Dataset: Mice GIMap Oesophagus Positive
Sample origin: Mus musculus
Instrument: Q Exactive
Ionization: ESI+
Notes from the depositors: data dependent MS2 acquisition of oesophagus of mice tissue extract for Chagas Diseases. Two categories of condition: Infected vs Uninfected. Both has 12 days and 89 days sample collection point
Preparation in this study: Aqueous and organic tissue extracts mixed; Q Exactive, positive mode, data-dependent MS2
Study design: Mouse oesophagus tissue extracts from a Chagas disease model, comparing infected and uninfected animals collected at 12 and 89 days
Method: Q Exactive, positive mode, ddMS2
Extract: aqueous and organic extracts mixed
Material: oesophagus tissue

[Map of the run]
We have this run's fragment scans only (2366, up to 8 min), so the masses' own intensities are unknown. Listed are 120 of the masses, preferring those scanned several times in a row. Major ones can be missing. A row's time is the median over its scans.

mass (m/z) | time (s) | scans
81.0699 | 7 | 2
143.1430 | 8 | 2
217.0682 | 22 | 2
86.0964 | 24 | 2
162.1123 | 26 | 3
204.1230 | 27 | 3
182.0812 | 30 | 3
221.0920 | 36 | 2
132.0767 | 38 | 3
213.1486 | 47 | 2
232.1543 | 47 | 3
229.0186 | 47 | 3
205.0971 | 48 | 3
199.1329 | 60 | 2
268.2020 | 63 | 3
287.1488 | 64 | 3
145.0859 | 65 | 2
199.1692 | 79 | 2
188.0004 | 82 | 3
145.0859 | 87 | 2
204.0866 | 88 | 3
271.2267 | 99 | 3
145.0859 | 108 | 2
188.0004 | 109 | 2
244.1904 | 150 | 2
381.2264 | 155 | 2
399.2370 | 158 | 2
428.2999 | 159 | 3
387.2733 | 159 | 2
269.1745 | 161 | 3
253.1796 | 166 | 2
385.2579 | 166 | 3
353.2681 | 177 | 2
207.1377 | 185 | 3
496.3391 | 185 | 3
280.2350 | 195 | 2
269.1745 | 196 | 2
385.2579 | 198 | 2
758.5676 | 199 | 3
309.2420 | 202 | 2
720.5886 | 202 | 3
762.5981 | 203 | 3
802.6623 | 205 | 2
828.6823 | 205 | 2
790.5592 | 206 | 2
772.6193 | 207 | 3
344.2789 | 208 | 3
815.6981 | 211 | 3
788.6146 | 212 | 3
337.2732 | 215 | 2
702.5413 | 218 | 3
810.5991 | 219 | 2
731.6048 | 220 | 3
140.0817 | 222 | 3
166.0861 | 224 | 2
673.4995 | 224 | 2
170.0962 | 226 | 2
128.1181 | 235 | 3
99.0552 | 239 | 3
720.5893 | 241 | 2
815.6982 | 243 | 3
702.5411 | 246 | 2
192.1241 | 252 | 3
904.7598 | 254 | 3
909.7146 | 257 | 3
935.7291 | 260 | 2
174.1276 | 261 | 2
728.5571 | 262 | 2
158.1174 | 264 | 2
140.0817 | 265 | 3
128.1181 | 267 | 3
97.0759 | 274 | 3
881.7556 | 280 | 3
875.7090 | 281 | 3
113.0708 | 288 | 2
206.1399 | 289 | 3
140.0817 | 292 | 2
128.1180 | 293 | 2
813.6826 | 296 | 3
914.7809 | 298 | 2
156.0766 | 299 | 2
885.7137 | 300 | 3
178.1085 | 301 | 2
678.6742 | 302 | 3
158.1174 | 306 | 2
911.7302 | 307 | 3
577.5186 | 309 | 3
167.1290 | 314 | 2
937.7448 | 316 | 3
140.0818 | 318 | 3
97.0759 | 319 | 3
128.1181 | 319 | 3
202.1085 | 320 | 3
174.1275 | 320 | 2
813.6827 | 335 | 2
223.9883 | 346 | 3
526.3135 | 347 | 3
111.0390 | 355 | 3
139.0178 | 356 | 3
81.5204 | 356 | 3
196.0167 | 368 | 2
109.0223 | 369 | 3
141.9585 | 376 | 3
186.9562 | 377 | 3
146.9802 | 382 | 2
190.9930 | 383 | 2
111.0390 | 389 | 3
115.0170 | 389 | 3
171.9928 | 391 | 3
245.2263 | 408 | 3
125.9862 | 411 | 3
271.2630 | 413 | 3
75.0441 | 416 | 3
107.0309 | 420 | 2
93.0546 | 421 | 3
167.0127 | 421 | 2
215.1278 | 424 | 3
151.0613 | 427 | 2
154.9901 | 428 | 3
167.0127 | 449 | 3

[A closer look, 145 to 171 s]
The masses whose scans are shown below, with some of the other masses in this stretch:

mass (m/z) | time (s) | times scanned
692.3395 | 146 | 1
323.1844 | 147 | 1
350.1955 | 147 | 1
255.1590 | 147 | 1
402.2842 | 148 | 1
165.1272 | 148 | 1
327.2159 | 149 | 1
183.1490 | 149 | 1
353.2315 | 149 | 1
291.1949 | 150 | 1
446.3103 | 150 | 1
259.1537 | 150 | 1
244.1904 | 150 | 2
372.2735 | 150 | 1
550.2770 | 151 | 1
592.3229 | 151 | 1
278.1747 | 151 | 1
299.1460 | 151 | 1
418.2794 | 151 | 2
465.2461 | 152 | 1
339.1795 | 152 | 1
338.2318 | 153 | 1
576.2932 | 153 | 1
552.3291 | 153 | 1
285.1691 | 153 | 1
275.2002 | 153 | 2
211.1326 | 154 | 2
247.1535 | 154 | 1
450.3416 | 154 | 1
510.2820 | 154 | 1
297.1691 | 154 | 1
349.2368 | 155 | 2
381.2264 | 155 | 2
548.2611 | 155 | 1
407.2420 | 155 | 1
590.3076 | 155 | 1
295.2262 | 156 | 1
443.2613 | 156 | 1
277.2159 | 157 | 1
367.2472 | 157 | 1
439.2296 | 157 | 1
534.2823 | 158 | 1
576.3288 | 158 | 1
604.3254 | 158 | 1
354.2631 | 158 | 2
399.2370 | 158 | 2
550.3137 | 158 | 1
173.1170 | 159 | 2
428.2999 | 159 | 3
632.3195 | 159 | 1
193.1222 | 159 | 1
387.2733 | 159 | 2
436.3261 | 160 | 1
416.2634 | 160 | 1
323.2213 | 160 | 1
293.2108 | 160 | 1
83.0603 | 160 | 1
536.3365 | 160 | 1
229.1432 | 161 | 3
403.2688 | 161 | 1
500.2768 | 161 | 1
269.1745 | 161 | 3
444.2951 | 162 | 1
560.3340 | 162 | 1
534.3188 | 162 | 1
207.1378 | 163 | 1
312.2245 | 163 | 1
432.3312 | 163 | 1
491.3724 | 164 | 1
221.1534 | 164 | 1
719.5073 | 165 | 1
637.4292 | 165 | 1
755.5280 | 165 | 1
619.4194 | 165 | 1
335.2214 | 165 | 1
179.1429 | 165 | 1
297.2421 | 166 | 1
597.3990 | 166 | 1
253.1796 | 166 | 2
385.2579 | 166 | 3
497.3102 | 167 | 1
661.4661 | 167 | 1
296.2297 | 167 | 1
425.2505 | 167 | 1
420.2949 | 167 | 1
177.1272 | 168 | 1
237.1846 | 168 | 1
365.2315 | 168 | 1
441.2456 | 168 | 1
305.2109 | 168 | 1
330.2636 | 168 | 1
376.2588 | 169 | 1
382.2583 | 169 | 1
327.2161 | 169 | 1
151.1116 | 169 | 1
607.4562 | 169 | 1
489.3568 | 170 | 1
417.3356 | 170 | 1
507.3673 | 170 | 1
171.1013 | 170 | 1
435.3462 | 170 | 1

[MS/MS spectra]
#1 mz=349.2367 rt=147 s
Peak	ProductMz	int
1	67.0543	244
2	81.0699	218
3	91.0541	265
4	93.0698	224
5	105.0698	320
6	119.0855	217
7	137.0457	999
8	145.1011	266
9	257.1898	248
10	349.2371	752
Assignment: Ion formula C21H33O4+; adduct and structure open. Confidence 0.96.
Annotated peaks:
- 67.0543 = C5H7+
- 81.0699 = C6H9+
- 91.0541 = C7H7+
- 93.0698 = C7H9+
- 105.0698 = C8H9+
- 119.0855 = C9H11+
- 145.1011 = C11H13+
- 257.1898 = C18H25O+ (loss of C3H8O3)
- 349.2371 = precursor

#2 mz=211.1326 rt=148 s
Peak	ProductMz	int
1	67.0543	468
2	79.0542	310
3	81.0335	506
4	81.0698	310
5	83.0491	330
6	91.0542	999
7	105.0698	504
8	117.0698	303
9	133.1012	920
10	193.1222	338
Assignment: Ion formula C12H19O3+; adduct and structure open. Confidence 1.00.
Annotated peaks:
- 67.0543 = C5H7+
- 79.0542 = C6H7+
- 81.0335 = C5H5O+
- 81.0698 = C6H9+
- 83.0491 = C5H7O+
- 91.0542 = C7H7+
- 105.0698 = C8H9+
- 117.0698 = C9H9+
- 133.1012 = C10H13+ (loss of C2H6O3)
- 193.1222 = C12H17O2+ (loss of H2O)

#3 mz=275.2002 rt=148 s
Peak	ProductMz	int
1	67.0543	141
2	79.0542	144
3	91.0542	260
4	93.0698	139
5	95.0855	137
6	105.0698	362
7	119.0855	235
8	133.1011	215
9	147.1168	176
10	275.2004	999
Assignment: Ion formula C18H27O2+; adduct and structure open. Confidence 1.00. Class: Fatty Acyls.
Annotated peaks:
- 67.0543 = C5H7+
- 79.0542 = C6H7+
- 91.0542 = C7H7+
- 93.0698 = C7H9+
- 95.0855 = C7H11+
- 105.0698 = C8H9+
- 119.0855 = C9H11+
- 133.1011 = C10H13+
- 147.1168 = C11H15+
- 275.2004 = precursor

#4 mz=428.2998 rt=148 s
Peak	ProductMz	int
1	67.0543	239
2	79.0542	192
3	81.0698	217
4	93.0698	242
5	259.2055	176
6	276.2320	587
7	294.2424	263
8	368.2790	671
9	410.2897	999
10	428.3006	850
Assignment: Ion formula C23H42NO6+; adduct and structure open. Confidence 0.99.
Annotated peaks:
- 67.0543 = C5H7+
- 79.0542 = C6H7+
- 81.0698 = C6H9+
- 93.0698 = C7H9+
- 276.2320 = C18H30NO+
- 294.2424 = C18H32NO2+
- 368.2790 = C21H38NO4+ (loss of C2H4O2)
- 410.2897 = C23H40NO5+ (loss of H2O)
- 428.3006 = precursor

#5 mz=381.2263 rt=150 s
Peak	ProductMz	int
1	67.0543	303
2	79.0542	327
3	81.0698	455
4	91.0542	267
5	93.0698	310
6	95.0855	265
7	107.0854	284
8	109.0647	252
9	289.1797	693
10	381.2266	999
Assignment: Ion formula probably C21H33O6+. Confidence 0.78.
Annotated peaks:
- 67.0543 = C5H7+
- 79.0542 = C6H7+
- 81.0698 = C6H9+
- 91.0542 = C7H7+
- 93.0698 = C7H9+
- 95.0855 = C7H11+
- 107.0854 = C8H11+
- 109.0647 = C7H9O+
- 289.1797 = C18H25O3+ (loss of C3H8O3)
- 381.2266 = precursor

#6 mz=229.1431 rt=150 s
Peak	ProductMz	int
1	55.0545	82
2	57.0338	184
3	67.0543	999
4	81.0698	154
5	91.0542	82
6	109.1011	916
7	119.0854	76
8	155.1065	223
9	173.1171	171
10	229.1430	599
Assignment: Ion formula C12H21O4+; adduct and structure open. Confidence 1.00.
Annotated peaks:
- 55.0545 = C4H7+
- 57.0338 = C3H5O+
- 67.0543 = C5H7+
- 81.0698 = C6H9+
- 91.0542 = C7H7+
- 109.1011 = C8H13+
- 119.0854 = C9H11+
- 155.1065 = C9H15O2+ (loss of C3H6O2)
- 173.1171 = C9H17O3+ (loss of C3H4O)
- 229.1430 = precursor

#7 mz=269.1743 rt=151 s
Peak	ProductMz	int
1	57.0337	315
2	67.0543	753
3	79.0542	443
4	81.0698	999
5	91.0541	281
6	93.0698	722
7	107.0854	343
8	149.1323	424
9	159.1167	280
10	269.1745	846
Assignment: Ion formula C15H25O4+; adduct and structure open. Confidence 1.00.
Annotated peaks:
- 57.0337 = C3H5O+
- 67.0543 = C5H7+
- 79.0542 = C6H7+
- 81.0698 = C6H9+
- 91.0541 = C7H7+
- 93.0698 = C7H9+
- 107.0854 = C8H11+
- 149.1323 = C11H17+
- 159.1167 = C12H15+
- 269.1745 = precursor

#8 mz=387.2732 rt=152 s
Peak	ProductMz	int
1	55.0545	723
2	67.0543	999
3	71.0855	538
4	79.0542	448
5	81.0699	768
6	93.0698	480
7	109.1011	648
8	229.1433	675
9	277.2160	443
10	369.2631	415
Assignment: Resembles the [M+H-H2O]+ spectrum of 16-hydroxypalmitic acid (O=C(O)CCCCCCCCCCCCCCCO, m/z 255.2319); the precursor differs by +C5H8O4. (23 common, 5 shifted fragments) Ion formula C21H39O6+. The link is tentative.
Annotated peaks:
- 55.0545 = C4H7+
- 67.0543 = C5H7+
- 71.0855 = C5H11+
- 79.0542 = C6H7+
- 81.0699 = C6H9+
- 93.0698 = C7H9+
- 109.1011 = C8H13+
- 229.1433 = C12H21O4+
- 369.2631 = C21H37O5+ (loss of H2O)

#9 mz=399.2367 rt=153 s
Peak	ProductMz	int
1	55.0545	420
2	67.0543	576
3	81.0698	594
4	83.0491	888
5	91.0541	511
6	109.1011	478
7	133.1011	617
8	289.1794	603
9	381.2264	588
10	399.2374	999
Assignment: Ion formula C21H35O7+; adduct and structure open. Confidence 0.99.
Annotated peaks:
- 55.0545 = C4H7+
- 67.0543 = C5H7+
- 81.0698 = C6H9+
- 83.0491 = C5H7O+
- 91.0541 = C7H7+
- 109.1011 = C8H13+
- 133.1011 = C10H13+
- 289.1794 = C18H25O3+
- 381.2264 = C21H33O6+ (loss of H2O)
- 399.2374 = precursor

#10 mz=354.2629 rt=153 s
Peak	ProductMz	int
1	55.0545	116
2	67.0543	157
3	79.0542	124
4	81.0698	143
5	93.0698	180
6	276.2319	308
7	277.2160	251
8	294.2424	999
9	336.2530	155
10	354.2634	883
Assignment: Ion formula C20H36NO4+; adduct and structure open. Confidence 1.00.
Annotated peaks:
- 55.0545 = C4H7+
- 67.0543 = C5H7+
- 79.0542 = C6H7+
- 81.0698 = C6H9+
- 93.0698 = C7H9+
- 276.2319 = C18H30NO+ (loss of C2H6O3)
- 277.2160 = C18H29O2+ (loss of C2H7NO2)
- 294.2424 = C18H32NO2+ (loss of C2H4O2)
- 336.2530 = C20H34NO3+ (loss of H2O)
- 354.2634 = precursor

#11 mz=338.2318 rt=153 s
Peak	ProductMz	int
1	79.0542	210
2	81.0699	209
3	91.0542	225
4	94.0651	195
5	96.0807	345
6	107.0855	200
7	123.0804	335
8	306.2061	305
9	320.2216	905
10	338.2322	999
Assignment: Ion formula C19H32NO4+; adduct and structure open. Confidence 1.00.
Annotated peaks:
- 79.0542 = C6H7+
- 81.0699 = C6H9+
- 91.0542 = C7H7+
- 94.0651 = C6H8N+
- 96.0807 = C6H10N+
- 107.0855 = C8H11+
- 123.0804 = C8H11O+
- 306.2061 = C18H28NO3+ (loss of CH4O)
- 320.2216 = C19H30NO3+ (loss of H2O)
- 338.2322 = precursor

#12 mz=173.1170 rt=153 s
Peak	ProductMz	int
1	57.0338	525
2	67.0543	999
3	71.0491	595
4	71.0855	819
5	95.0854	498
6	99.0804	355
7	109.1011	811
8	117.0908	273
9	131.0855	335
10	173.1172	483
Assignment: Formula only (level 4): ion C9H17O3+; adduct uncertain.
Annotated peaks:
- 57.0338 = C3H5O+
- 67.0543 = C5H7+
- 71.0491 = C4H7O+
- 71.0855 = C5H11+
- 95.0854 = C7H11+ (loss of C2H6O3)
- 99.0804 = C6H11O+ (loss of C3H6O2)
- 109.1011 = C8H13+ (loss of CH2O2 + H2O)
- 117.0908 = C6H13O2+ (loss of C3H4O)
- 173.1172 = precursor

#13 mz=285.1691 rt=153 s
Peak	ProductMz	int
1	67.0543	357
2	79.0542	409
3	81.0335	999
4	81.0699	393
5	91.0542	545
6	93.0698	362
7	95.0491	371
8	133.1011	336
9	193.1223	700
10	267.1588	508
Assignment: Ion formula C15H25O5+; adduct and structure open. Confidence 1.00. Class: Fatty Acyls.
Annotated peaks:
- 67.0543 = C5H7+
- 79.0542 = C6H7+
- 81.0335 = C5H5O+
- 81.0699 = C6H9+
- 91.0542 = C7H7+
- 93.0698 = C7H9+
- 95.0491 = C6H7O+
- 133.1011 = C10H13+
- 193.1223 = C12H17O2+ (loss of C3H8O3)
- 267.1588 = C15H23O4+ (loss of H2O)

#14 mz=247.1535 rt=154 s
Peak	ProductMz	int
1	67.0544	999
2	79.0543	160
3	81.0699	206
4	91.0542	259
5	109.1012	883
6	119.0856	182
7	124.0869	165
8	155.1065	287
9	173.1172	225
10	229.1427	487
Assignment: A weak lead: MG 9:1;O, C12H22O5, [M+H]+. Confidence 0.58.
Annotated peaks:
- 67.0544 = C5H7+
- 79.0543 = C6H7+
- 81.0699 = C6H9+
- 91.0542 = C7H7+
- 109.1012 = C8H13+
- 119.0856 = C9H11+
- 155.1065 = C9H15O2+ (loss of C3H8O3)
- 173.1172 = C9H17O3+ (loss of C3H6O2)
- 229.1427 = C12H21O4+ (loss of H2O)

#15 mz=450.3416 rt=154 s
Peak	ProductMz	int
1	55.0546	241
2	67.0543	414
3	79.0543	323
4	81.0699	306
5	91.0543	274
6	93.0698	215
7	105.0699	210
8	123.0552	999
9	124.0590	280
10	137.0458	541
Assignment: Low-mass fragments fit 137.0458 C5H5N4O+, 123.0552 C6H7N2O+, 105.0699 C8H9+, 93.0698 C7H9+, 91.0543 C7H7+, 81.0699 C6H9+, 79.0543 C6H7+, 67.0543 C5H7+, 55.0546 C4H7+. Commonly read as 91.0543 (benzyl or tropylium), though other structures fit.

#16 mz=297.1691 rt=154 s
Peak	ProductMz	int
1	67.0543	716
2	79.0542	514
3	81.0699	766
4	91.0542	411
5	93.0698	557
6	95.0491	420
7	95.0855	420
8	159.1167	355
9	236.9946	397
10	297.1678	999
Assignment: Ion formula C16H25O5+; adduct and structure open. Confidence 0.98.
Annotated peaks:
- 67.0543 = C5H7+
- 79.0542 = C6H7+
- 81.0699 = C6H9+
- 91.0542 = C7H7+
- 93.0698 = C7H9+
- 95.0491 = C6H7O+
- 95.0855 = C7H11+
- 159.1167 = C12H15+
- 297.1678 = precursor

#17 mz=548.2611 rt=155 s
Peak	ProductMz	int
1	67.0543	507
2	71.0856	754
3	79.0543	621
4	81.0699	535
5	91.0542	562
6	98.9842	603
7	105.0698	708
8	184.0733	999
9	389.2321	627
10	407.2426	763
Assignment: Losses from the precursor: C2H8NO4P to 407.2426. Formula candidates: C25H43NO10P+ 0.70; C30H39NNaO7+ 0.22. If C25H43NO10P+: fragment formulas: 407.2426 C23H35O6+, 389.2321 C23H33O5+, 184.0733 C5H15NO4P+, 105.0698 C8H9+, 98.9842 H4O4P+, 91.0542 C7H7+, 81.0699 C6H9+, 79.0543 C6H7+, 71.0856 C5H11+, 67.0543 C5H7+.

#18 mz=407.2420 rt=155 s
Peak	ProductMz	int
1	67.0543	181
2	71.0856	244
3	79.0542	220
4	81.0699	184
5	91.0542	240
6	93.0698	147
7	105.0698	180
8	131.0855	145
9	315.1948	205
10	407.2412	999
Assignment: Formula only (level 4): ion C23H35O6+; adduct uncertain.
Annotated peaks:
- 67.0543 = C5H7+
- 71.0856 = C5H11+
- 79.0542 = C6H7+
- 81.0699 = C6H9+
- 91.0542 = C7H7+
- 93.0698 = C7H9+
- 105.0698 = C8H9+
- 131.0855 = C10H11+
- 315.1948 = C20H27O3+ (loss of C3H8O3)
- 407.2412 = precursor

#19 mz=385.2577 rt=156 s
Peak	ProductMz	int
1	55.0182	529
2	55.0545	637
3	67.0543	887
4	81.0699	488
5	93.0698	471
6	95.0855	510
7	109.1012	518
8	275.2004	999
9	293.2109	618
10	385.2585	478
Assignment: Ion formula C21H37O6+; adduct and structure open. Confidence 1.00.
Annotated peaks:
- 55.0182 = C3H3O+
- 55.0545 = C4H7+
- 67.0543 = C5H7+
- 81.0699 = C6H9+
- 93.0698 = C7H9+
- 95.0855 = C7H11+
- 109.1012 = C8H13+
- 275.2004 = C18H27O2+
- 293.2109 = C18H29O3+ (loss of C3H8O3)
- 385.2585 = precursor

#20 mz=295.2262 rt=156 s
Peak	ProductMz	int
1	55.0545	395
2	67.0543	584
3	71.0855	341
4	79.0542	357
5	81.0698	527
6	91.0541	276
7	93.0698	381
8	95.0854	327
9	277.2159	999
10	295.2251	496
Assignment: Ion formula C18H31O3+; adduct and structure open. Confidence 1.00.
Annotated peaks:
- 55.0545 = C4H7+
- 67.0543 = C5H7+
- 71.0855 = C5H11+
- 79.0542 = C6H7+
- 81.0698 = C6H9+
- 91.0541 = C7H7+
- 93.0698 = C7H9+
- 95.0854 = C7H11+
- 277.2159 = C18H29O2+ (loss of H2O)
- 295.2251 = precursor

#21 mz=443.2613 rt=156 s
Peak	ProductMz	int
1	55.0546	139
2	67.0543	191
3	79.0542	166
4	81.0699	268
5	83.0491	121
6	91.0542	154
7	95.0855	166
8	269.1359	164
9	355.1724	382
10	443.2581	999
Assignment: Low-mass fragments fit 95.0855 C7H11+, 91.0542 C7H7+, 83.0491 C5H7O+, 81.0699 C6H9+, 79.0542 C6H7+, 67.0543 C5H7+, 55.0546 C4H7+. Commonly read as 91.0542 (benzyl or tropylium), though other structures fit. Formula candidates: C27H39O3S+ 0.27.

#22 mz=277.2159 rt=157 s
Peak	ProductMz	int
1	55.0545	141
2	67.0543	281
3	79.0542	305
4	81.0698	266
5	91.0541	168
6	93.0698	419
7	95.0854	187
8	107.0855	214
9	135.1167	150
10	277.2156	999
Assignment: Ion formula C18H29O2+; adduct and structure open. Confidence 1.00.
Annotated peaks:
- 55.0545 = C4H7+
- 67.0543 = C5H7+
- 79.0542 = C6H7+
- 81.0698 = C6H9+
- 91.0541 = C7H7+
- 93.0698 = C7H9+
- 95.0854 = C7H11+
- 107.0855 = C8H11+
- 135.1167 = C10H15+
- 277.2156 = precursor

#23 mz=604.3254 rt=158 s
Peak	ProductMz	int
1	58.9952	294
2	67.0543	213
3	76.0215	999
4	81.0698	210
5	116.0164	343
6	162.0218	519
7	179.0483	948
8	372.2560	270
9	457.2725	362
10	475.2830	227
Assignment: Likely formula C28H49N3O9S ([M+H]+, ion C28H50N3O9S+). Confidence 0.80.
Annotated peaks:
- 58.9952 = C2H3S+
- 67.0543 = C5H7+
- 76.0215 = C2H6NS+
- 81.0698 = C6H9+
- 116.0164 = C4H6NOS+
- 162.0218 = C5H8NO3S+
- 372.2560 = C20H38NO3S+
- 457.2725 = C23H41N2O5S+
- 475.2830 = C23H43N2O6S+

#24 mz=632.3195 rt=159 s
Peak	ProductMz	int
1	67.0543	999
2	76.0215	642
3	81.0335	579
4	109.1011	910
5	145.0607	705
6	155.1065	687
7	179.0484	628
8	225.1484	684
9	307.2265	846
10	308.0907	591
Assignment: Likely formula C29H49N3O10S ([M+H]+, ion C29H50N3O10S+). Confidence 0.72.
Annotated peaks:
- 67.0543 = C5H7+
- 76.0215 = C2H6NS+
- 81.0335 = C5H5O+
- 109.1011 = C8H13+
- 145.0607 = C5H9N2O3+
- 155.1065 = C9H15O2+
- 225.1484 = C13H21O3+
- 307.2265 = C19H31O3+
Candidates for C29H49N3O10S [M+H]+, with the chance of each:
- CCCCCC(O)C(C=CC(=O)CCCCCCCC(=O)OC)SCC(NC(=O)CCC(N)C(=O)O)C(=O)NCC(=O)O (in silico) (7%)
- CCC=CCC=CC(SCC(NC(=O)CCC(N)C(=O)O)C(=O)NCC(=O)O)C(O)C(O)CCCCCCCC(=O)OC (in silico) (3%)
- not listed (90%)

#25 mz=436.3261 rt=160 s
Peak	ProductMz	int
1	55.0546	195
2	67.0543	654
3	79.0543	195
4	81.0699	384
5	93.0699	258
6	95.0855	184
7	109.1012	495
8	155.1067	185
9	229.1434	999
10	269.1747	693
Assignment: Likely formula C22H42O7 ([M+NH4]+, ion C22H46NO7+). Confidence 0.86.
Annotated peaks:
- 55.0546 = C4H7+
- 67.0543 = C5H7+
- 79.0543 = C6H7+
- 81.0699 = C6H9+
- 93.0699 = C7H9+
- 95.0855 = C7H11+
- 109.1012 = C8H13+
- 155.1067 = C9H15O2+
- 229.1434 = C12H21O4+

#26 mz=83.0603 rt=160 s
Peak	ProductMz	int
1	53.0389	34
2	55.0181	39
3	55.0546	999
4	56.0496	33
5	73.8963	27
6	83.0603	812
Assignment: Likely formula C4H6N2 ([M+H]+, ion C4H7N2+).

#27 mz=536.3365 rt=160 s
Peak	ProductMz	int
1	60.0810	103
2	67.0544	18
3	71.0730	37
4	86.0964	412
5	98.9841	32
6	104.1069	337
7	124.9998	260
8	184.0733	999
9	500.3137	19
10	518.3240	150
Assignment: A weak lead: LPC 18:2;O, C26H50NO8P, [M+H]+. Confidence 0.94.
Annotated peaks:
- 60.0810 = C3H10N+
- 86.0964 = C5H12N+
- 104.1069 = C5H14NO+
- 124.9998 = C2H6O4P+
- 184.0733 = C5H15NO4P+
- 518.3240 = C26H49NO7P+ (loss of H2O)

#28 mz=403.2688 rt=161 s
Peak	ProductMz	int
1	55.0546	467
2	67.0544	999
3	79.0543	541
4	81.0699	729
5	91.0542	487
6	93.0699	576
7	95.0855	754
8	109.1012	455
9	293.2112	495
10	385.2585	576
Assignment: A weak lead: MG 18:2;O3, C21H38O7, [M+H]+. Confidence 0.68.
Annotated peaks:
- 55.0546 = C4H7+
- 67.0544 = C5H7+
- 79.0543 = C6H7+
- 81.0699 = C6H9+
- 91.0542 = C7H7+
- 93.0699 = C7H9+
- 95.0855 = C7H11+
- 109.1012 = C8H13+
- 293.2112 = C18H29O3+
- 385.2585 = C21H37O6+ (loss of H2O)

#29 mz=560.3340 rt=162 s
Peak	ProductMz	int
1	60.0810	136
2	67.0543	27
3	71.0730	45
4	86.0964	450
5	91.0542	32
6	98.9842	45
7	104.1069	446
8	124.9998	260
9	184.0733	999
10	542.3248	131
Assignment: Likely formula C28H50NO8P ([M+H]+, ion C28H51NO8P+). Confidence 0.99. Class: Glycerophospholipids.
Annotated peaks:
- 60.0810 = C3H10N+
- 86.0964 = C5H12N+
- 98.9842 = H4O4P+
- 104.1069 = C5H14NO+
- 124.9998 = C2H6O4P+
- 184.0733 = C5H15NO4P+
- 542.3248 = C28H49NO7P+ (loss of H2O)

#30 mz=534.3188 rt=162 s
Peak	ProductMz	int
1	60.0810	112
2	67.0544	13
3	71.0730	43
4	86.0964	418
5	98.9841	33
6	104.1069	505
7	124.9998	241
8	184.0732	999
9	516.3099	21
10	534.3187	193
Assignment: Probably PC 18:2, C26H48NO8P, as [M+H]+. Confidence 0.72.
Annotated peaks:
- 60.0810 = C3H10N+
- 86.0964 = C5H12N+
- 104.1069 = C5H14NO+
- 124.9998 = C2H6O4P+
- 184.0732 = C5H15NO4P+
- 534.3187 = precursor

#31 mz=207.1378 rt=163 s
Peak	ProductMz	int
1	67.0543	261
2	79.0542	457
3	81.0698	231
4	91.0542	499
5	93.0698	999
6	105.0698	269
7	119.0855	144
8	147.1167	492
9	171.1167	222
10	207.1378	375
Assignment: Ion formula C13H19O2+; adduct and structure open. Confidence 1.00.
Annotated peaks:
- 67.0543 = C5H7+
- 79.0542 = C6H7+
- 81.0698 = C6H9+
- 91.0542 = C7H7+
- 93.0698 = C7H9+
- 105.0698 = C8H9+
- 119.0855 = C9H11+ (loss of C4H8O2)
- 147.1167 = C11H15+ (loss of C2H4O2)
- 171.1167 = C13H15+ (loss of 2 H2O)
- 207.1378 = precursor

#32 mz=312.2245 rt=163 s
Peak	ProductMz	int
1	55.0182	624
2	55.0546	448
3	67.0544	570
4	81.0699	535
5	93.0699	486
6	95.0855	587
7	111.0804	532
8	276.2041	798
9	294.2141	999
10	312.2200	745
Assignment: Ion formula probably C18H31O4+. The selected precursor is its M+1 isotope peak. Confidence 0.88.

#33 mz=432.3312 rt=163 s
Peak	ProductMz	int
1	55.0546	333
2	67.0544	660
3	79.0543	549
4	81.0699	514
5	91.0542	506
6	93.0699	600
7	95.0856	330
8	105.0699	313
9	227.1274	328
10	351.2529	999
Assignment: Ion formula probably C23H46NO6+. This ion alone may not settle the call. Confidence 0.77.
Annotated peaks:
- 55.0546 = C4H7+
- 67.0544 = C5H7+
- 79.0543 = C6H7+
- 81.0699 = C6H9+
- 91.0542 = C7H7+
- 93.0699 = C7H9+
- 95.0856 = C7H11+
- 105.0699 = C8H9+
- 227.1274 = C12H19O4+
- 351.2529 = C21H35O4+

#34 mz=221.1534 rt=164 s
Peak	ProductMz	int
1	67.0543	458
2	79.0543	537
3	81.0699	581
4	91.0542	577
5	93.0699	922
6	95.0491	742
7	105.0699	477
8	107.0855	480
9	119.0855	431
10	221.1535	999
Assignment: Ion formula C14H21O2+; adduct and structure open. Confidence 1.00.
Annotated peaks:
- 67.0543 = C5H7+
- 79.0543 = C6H7+
- 81.0699 = C6H9+
- 91.0542 = C7H7+
- 93.0699 = C7H9+
- 95.0491 = C6H7O+
- 105.0699 = C8H9+
- 107.0855 = C8H11+
- 119.0855 = C9H11+
- 221.1535 = precursor

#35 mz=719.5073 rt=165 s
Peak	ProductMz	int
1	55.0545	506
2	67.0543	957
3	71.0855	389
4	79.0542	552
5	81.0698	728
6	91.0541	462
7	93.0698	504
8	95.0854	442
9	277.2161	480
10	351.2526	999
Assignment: Ion formula probably C42H71O9+. This ion alone may not settle the call. Confidence 0.81.
Annotated peaks:
- 55.0545 = C4H7+
- 67.0543 = C5H7+
- 71.0855 = C5H11+
- 79.0542 = C6H7+
- 81.0698 = C6H9+
- 91.0541 = C7H7+
- 93.0698 = C7H9+
- 95.0854 = C7H11+
- 277.2161 = C18H29O2+
- 351.2526 = C21H35O4+

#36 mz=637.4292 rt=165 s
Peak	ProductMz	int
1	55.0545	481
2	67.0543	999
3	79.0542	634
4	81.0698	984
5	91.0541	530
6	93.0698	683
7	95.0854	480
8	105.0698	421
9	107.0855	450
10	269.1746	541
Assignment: Ion formula probably C36H61O9+. This ion alone may not settle the call. Confidence 0.81.
Annotated peaks:
- 55.0545 = C4H7+
- 67.0543 = C5H7+
- 79.0542 = C6H7+
- 81.0698 = C6H9+
- 91.0541 = C7H7+
- 93.0698 = C7H9+
- 95.0854 = C7H11+
- 105.0698 = C8H9+
- 107.0855 = C8H11+
- 269.1746 = C15H25O4+

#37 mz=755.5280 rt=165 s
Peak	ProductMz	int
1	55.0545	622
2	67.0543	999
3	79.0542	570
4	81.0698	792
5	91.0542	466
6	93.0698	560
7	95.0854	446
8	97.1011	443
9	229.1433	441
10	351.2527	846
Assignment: Ion formula probably C42H75O11+. This ion alone may not settle the call. Confidence 0.72.
Annotated peaks:
- 55.0545 = C4H7+
- 67.0543 = C5H7+
- 79.0542 = C6H7+
- 81.0698 = C6H9+
- 91.0542 = C7H7+
- 93.0698 = C7H9+
- 95.0854 = C7H11+
- 97.1011 = C7H13+
- 229.1433 = C12H21O4+
- 351.2527 = C21H35O4+

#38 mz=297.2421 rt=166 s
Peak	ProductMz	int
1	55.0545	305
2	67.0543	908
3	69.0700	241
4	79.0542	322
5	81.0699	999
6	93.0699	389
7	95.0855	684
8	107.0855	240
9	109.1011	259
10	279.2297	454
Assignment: A weak lead: FA 18:1;O2, C18H34O4, [M+H-H2O]+. Confidence 0.54.
Annotated peaks:
- 55.0545 = C4H7+
- 67.0543 = C5H7+
- 69.0700 = C5H9+
- 79.0542 = C6H7+
- 81.0699 = C6H9+
- 93.0699 = C7H9+
- 95.0855 = C7H11+
- 107.0855 = C8H11+
- 109.1011 = C8H13+

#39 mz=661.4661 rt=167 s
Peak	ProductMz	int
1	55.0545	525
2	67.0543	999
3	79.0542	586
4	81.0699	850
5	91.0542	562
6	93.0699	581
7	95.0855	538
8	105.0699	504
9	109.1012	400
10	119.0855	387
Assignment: Formula candidates: C39H65O8+ 0.84. If right, neutral C39H64O8, [M+H]+. If C39H65O8+: assigned ions: 119.0855 C9H11+, 109.1012 C8H13+, 105.0699 C8H9+, 95.0855 C7H11+, 93.0699 C7H9+, 91.0542 C7H7+, 81.0699 C6H9+, 79.0542 C6H7+, 67.0543 C5H7+, 55.0545 C4H7+.

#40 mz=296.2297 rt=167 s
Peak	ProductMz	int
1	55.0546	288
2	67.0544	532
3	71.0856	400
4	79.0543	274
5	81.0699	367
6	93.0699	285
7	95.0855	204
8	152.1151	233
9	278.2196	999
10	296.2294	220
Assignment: Ion formula C18H31O3+; adduct and structure open. Confidence 0.98. Class: Fatty Acyls. The selected precursor is its M+1 isotope peak.

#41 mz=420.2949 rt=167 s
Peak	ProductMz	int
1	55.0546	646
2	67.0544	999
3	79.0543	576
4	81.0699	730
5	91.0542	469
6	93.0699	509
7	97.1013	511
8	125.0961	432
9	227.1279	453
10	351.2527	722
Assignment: Ion formula probably C21H42NO7+. Confidence 0.68.
Annotated peaks:
- 55.0546 = C4H7+
- 67.0544 = C5H7+
- 79.0543 = C6H7+
- 81.0699 = C6H9+
- 91.0542 = C7H7+
- 93.0699 = C7H9+
- 97.1013 = C7H13+
- 125.0961 = C8H13O+
- 227.1279 = C12H19O4+

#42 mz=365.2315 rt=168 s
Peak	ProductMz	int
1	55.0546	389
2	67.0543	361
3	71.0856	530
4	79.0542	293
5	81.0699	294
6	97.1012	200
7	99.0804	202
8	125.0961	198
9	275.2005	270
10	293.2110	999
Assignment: Ion formula C21H33O5+; adduct and structure open. A better scan would help confirm this. Confidence 0.93.
Annotated peaks:
- 55.0546 = C4H7+
- 67.0543 = C5H7+
- 71.0856 = C5H11+
- 79.0542 = C6H7+
- 81.0699 = C6H9+
- 97.1012 = C7H13+
- 99.0804 = C6H11O+
- 125.0961 = C8H13O+
- 275.2005 = C18H27O2+ (loss of C3H6O3)
- 293.2110 = C18H29O3+ (loss of C3H4O2)

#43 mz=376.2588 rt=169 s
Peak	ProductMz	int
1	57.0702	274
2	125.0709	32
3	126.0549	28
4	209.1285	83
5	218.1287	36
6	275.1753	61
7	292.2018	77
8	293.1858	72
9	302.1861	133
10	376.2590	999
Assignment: Likely CC(C)(C)C(=O)Nc1cc(NC(=O)C(C)(C)C)cc(NC(=O)C(C)(C)C)c1 (C21H33N3O3, [M+H]+). Confidence 0.75. Class: Benzene and substituted derivatives.
Annotated peaks:
- 57.0702 = C4H9+ (piece *C(C)(C)C)
- 125.0709 = C6H9N2O+
- 126.0549 = C6H8NO2+
- 209.1285 = C11H17N2O2+
- 218.1287 = C12H16N3O+
- 275.1753 = C16H23N2O2+ (piece *c1cc(NC(=O)C(C)(C)C)cc(NC(=O)C(C)(C)C)c1)
- 292.2018 = C16H26N3O2+ (piece *Nc1cc(NC(=O)C(C)(C)C)cc(NC(=O)C(C)(C)C)c1)
- 293.1858 = C16H25N2O3+ (loss of C5H9N)
- 302.1861 = C17H24N3O2+ (loss of C4H10O)
- 376.2590 = precursor
Candidates for C21H33N3O3 [M+H]+, with the chance of each:
- CC(C)(C)C(=O)Nc1cc(NC(=O)C(C)(C)C)cc(NC(=O)C(C)(C)C)c1 (75%)
- not listed (25%)

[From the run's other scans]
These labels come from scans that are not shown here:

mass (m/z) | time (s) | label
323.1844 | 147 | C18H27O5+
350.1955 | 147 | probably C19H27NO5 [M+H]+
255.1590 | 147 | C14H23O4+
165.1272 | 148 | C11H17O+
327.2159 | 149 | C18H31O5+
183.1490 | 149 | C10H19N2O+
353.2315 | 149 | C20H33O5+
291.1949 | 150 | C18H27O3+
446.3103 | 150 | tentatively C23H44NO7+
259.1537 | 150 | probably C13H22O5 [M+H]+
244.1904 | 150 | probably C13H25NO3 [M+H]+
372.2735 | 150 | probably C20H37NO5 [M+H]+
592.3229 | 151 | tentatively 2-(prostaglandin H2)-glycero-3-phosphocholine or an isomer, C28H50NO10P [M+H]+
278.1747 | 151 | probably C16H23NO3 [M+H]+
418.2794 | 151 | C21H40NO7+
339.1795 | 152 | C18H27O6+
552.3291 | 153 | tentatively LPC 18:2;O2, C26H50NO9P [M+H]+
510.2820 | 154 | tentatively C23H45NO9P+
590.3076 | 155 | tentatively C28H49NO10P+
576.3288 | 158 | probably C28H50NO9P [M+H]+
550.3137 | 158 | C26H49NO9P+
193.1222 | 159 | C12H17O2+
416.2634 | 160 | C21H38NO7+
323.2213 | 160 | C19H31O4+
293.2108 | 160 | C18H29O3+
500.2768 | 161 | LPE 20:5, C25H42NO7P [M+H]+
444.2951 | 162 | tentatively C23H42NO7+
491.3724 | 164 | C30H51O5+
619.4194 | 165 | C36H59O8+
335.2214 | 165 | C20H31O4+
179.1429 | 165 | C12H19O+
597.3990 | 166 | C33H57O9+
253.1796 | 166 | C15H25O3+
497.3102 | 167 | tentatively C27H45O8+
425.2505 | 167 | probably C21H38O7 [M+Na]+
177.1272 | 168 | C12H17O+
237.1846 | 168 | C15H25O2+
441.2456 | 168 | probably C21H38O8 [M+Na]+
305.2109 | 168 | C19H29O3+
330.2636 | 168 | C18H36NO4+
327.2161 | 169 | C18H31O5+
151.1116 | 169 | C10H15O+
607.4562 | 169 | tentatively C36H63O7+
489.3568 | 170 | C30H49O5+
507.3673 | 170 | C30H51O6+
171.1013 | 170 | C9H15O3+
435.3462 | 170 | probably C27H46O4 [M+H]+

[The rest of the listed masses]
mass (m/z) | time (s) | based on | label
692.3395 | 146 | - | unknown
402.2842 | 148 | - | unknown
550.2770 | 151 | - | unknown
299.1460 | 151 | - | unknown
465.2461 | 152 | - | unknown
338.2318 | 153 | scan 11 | C19H32NO4+
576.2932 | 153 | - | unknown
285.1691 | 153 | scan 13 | C15H25O5+
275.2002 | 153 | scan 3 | C18H27O2+
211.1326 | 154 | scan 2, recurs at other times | C12H19O3+ (perhaps background, or a peak's tail)
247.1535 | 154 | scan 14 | tentatively MG 9:1;O, C12H22O5 [M+H]+
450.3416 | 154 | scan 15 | unknown
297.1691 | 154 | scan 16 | C16H25O5+
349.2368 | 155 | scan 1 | C21H33O4+
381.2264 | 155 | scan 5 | tentatively C21H33O6+
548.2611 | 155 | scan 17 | unknown
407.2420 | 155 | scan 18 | C23H35O6+
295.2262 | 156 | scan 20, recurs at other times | C18H31O3+ (perhaps background, or a peak's tail)
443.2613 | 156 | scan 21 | unknown
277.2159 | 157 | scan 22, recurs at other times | C18H29O2+ (perhaps background, or a peak's tail)
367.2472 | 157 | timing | probably [M+H-2H2O]+ of the molecule that gives 403.2688 (tentatively MG 18:2;O3)
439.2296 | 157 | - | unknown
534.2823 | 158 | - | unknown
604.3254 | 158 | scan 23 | probably C28H49N3O9S [M+H]+
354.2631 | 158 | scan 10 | C20H36NO4+
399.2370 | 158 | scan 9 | C21H35O7+
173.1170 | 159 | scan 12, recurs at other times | C9H17O3+ (perhaps background, or a peak's tail)
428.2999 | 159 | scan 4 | C23H42NO6+
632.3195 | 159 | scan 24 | probably C29H49N3O10S [M+H]+
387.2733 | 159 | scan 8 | C21H39O6+
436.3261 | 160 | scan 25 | probably C22H42O7 [M+NH4]+
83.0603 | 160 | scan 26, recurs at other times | probably C4H6N2 [M+H]+ (perhaps background, or a peak's tail)
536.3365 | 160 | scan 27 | tentatively LPC 18:2;O, C26H50NO8P [M+H]+
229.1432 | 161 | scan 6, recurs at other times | C12H21O4+ (perhaps background, or a peak's tail)
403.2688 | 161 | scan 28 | tentatively MG 18:2;O3, C21H38O7 [M+H]+
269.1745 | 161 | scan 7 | C15H25O4+
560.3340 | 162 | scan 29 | probably C28H50NO8P [M+H]+
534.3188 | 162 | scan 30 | likely PC 18:2, C26H48NO8P [M+H]+
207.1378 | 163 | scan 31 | C13H19O2+
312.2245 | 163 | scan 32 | perhaps an isotope peak of C18H31O4+
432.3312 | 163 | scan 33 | tentatively C23H46NO6+
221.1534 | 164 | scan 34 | C14H21O2+
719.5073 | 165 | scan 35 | tentatively C42H71O9+
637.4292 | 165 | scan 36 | tentatively C36H61O9+
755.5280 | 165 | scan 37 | tentatively C42H75O11+
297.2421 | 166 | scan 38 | tentatively FA 18:1;O2, C18H34O4 [M+H-H2O]+
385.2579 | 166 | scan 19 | C21H37O6+
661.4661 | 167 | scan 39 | unknown
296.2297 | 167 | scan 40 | perhaps an isotope peak of C18H31O3+
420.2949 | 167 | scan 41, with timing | probably [M+NH4]+ of the molecule that gives 425.2505 (C21H38O7)
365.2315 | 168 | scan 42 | probably C21H33O5+
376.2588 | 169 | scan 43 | likely CC(C)(C)C(=O)Nc1cc(NC(=O)C(C)(C)C)cc(NC(=O)C(C)(C)C)c1, C21H33N3O3 [M+H]+, usually a lab contaminant
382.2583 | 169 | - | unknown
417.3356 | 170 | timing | probably [M+H-H2O]+ of the molecule that gives 435.3462 (C27H46O4)

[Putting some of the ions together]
- At 161 s, 2 masses probably come from one molecule, tentatively MG 18:2;O3 (C21H38O7): 403.2688 [M+H]+ and 367.2472 [M+H-2H2O]+.
- At 167 s, 2 masses probably come from one molecule, C21H38O7: 425.2505 [M+Na]+ and 420.2949 [M+NH4]+.
- At 170 s, 2 masses probably come from one molecule, C27H46O4: 435.3462 [M+H]+ and 417.3356 [M+H-H2O]+.